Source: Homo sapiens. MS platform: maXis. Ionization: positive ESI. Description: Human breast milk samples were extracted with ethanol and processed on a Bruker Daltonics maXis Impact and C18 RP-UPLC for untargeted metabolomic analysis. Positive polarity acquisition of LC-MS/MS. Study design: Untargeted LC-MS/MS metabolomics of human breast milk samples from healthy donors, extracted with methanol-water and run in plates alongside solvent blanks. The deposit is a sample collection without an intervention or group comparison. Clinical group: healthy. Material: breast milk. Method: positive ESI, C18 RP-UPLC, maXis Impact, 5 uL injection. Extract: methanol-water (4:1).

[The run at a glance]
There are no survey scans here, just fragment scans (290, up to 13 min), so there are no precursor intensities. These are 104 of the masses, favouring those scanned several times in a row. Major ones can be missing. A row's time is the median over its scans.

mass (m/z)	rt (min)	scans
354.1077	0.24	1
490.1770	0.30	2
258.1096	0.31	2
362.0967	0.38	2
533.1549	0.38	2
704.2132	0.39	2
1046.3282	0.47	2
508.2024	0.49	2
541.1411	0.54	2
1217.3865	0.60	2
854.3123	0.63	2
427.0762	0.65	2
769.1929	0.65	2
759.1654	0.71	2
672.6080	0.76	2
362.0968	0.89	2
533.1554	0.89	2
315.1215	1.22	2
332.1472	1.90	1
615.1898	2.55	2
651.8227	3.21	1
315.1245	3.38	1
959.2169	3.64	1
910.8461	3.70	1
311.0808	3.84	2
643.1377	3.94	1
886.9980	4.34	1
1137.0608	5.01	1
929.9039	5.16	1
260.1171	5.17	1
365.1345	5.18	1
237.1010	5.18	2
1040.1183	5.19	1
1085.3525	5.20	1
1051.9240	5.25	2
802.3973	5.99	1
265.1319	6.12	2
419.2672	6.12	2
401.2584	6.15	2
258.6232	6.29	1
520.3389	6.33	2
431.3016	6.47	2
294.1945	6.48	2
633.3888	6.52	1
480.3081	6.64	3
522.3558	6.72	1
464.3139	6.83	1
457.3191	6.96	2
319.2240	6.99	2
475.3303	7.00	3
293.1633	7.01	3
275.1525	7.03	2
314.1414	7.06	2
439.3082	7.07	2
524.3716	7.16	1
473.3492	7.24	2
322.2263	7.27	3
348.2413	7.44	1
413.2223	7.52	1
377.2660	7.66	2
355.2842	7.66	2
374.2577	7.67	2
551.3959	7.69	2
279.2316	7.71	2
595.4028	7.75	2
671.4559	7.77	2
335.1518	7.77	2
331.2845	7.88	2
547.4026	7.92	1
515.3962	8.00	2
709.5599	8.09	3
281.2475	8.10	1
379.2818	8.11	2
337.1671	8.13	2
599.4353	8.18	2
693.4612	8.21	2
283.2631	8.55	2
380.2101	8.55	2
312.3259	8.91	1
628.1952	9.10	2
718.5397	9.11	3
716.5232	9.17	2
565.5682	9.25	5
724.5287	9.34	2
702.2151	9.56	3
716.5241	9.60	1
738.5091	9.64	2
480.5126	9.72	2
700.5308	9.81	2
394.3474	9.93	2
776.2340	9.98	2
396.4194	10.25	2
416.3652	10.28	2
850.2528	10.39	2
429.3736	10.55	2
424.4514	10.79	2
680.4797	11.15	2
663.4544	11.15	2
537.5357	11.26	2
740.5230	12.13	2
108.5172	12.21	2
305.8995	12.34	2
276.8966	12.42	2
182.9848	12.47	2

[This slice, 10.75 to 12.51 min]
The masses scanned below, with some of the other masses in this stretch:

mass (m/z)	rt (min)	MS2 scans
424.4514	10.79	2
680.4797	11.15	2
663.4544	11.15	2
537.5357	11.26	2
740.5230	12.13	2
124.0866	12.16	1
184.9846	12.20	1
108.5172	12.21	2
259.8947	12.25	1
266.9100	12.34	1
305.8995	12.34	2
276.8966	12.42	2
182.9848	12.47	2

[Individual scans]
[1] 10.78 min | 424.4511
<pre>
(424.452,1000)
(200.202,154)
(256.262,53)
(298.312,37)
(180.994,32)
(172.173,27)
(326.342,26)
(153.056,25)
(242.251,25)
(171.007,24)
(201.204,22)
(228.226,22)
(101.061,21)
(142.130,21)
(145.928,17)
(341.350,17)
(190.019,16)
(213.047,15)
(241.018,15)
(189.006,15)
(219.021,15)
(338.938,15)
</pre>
Composition C28H58NO+; not identified further.

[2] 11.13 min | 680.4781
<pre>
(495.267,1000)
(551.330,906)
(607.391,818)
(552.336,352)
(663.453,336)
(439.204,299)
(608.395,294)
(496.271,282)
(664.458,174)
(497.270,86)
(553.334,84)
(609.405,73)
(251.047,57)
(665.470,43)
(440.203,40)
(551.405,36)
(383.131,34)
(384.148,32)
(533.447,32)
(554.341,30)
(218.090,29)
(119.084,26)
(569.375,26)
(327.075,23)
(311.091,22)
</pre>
Tentative composition C42H67NO4P+. (p = 0.86). Class: Organic phosphoric acids and derivatives.
Peaks:
- 251.047 C12H12O4P+
- 439.204 C26H32O4P+
- 607.391 C38H56O4P+
- 609.405 C38H58O4P+
- 663.453 C42H64O4P+
- 664.458 C42H65O4P+•

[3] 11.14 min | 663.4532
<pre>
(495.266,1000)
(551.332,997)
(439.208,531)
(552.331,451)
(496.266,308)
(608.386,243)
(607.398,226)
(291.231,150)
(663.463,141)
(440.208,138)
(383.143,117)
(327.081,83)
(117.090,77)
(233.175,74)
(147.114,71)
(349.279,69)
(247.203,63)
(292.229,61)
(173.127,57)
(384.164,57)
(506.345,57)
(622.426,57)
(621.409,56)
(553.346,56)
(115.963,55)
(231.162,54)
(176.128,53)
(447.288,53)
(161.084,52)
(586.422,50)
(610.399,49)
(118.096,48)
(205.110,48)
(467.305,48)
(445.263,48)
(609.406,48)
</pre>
Composition C42H64O4P+; not identified further. A better scan would help confirm this.

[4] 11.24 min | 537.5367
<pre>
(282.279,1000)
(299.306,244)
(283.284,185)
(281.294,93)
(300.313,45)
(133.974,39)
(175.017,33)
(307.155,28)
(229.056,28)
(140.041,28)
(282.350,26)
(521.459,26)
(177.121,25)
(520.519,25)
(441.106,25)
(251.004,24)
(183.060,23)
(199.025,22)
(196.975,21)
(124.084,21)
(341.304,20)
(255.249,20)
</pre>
Tentatively N-[2-(hexadecanoylamino)ethyl]hexadecanamide, CCCCCCCCCCCCCCCC(=O)NCCNC(=O)CCCCCCCCCCCCCCC or a related isomer (C34H68N2O2, [M+H]+). A better scan would help confirm this. (p = 0.69).
Peaks:
- 281.294 C18H37N2+
- 282.279 C18H36NO+

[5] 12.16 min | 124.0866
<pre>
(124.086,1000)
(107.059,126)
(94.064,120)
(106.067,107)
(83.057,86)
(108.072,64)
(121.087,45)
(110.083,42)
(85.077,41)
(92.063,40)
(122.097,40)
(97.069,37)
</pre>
Composition C6H10N3+; not identified further.

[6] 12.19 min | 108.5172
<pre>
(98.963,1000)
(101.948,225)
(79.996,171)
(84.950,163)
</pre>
Reads as inorganic or metal-containing ion. (p = 0.80)

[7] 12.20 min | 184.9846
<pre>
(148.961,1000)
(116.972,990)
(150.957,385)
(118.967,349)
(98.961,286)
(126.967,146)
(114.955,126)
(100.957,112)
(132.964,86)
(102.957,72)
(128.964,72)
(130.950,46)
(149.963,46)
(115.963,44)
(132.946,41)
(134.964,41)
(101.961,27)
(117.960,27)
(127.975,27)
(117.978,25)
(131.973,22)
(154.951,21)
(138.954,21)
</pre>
Reads as inorganic or metal-containing ion. (p = 0.80)

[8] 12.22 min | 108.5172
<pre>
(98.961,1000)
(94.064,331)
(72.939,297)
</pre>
Reads as inorganic or metal-containing ion. A better scan would help confirm this. (p = 0.78)

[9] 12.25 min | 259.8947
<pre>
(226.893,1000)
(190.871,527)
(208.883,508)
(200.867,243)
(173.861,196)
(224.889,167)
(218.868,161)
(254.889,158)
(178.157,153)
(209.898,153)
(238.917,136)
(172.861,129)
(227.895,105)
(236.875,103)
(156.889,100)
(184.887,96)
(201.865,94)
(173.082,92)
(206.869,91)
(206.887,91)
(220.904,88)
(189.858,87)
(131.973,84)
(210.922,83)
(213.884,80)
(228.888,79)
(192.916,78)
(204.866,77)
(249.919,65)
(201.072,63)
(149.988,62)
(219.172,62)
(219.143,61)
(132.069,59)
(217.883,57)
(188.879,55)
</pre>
Reads as inorganic or metal-containing ion. (p = 0.65)

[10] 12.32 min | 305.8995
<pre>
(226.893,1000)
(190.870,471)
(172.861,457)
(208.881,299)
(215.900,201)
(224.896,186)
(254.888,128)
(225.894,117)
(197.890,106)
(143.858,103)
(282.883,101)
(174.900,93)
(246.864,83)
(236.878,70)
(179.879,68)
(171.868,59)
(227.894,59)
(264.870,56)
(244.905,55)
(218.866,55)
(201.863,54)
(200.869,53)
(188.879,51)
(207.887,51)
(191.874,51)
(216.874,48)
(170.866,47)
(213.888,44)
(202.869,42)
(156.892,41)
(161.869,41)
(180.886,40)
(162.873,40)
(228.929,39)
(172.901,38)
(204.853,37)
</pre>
Reads as inorganic or metal-containing ion. (p = 0.80)

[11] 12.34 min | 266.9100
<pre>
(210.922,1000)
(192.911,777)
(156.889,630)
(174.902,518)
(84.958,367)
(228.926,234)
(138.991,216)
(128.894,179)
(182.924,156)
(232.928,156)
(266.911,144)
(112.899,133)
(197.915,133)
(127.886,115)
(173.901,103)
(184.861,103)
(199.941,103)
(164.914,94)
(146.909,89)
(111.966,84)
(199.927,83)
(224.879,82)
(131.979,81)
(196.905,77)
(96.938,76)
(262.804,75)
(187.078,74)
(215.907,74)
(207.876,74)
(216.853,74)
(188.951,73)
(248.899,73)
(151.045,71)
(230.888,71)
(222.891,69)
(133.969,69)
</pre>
Reads as inorganic or metal-containing ion. (p = 0.65)

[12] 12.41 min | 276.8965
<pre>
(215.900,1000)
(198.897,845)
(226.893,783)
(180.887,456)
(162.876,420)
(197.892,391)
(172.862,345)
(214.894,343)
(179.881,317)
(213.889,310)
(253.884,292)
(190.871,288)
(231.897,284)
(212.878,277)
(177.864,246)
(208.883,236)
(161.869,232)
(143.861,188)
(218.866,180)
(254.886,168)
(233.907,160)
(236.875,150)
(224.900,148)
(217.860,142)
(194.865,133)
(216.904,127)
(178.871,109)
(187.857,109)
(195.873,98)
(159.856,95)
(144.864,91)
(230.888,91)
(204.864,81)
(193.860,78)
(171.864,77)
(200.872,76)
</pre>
Reads as inorganic or metal-containing ion. (p = 0.80)

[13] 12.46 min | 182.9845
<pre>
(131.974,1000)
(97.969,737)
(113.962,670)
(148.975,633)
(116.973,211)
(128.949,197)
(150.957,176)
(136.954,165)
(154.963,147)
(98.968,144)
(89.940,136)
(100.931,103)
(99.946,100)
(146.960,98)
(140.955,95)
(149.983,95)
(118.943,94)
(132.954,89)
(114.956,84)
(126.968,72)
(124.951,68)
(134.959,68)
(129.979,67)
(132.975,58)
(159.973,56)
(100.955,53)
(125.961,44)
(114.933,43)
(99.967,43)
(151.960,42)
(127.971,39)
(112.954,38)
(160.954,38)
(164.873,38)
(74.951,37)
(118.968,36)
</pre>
Reads as inorganic or metal-containing ion. (p = 0.80)

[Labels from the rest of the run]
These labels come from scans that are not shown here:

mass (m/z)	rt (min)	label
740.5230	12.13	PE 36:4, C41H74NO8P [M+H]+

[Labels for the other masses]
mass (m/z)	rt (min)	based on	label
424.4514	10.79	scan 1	probably C28H58NO+
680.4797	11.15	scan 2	tentatively C42H67NO4P+
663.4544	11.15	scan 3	probably C42H64O4P+
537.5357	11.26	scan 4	tentatively N-[2-(hexadecanoylamino)ethyl]hexadecanamide or an isomer, C34H68N2O2 [M+H]+, usually a lab contaminant
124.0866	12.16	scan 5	probably C6H10N3+
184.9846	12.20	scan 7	probably an inorganic or metal-containing ion
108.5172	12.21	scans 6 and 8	probably an inorganic or metal-containing ion
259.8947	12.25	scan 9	probably an inorganic or metal-containing ion
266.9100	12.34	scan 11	probably an inorganic or metal-containing ion
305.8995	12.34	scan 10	probably an inorganic or metal-containing ion
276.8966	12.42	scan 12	probably an inorganic or metal-containing ion
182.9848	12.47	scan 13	probably an inorganic or metal-containing ion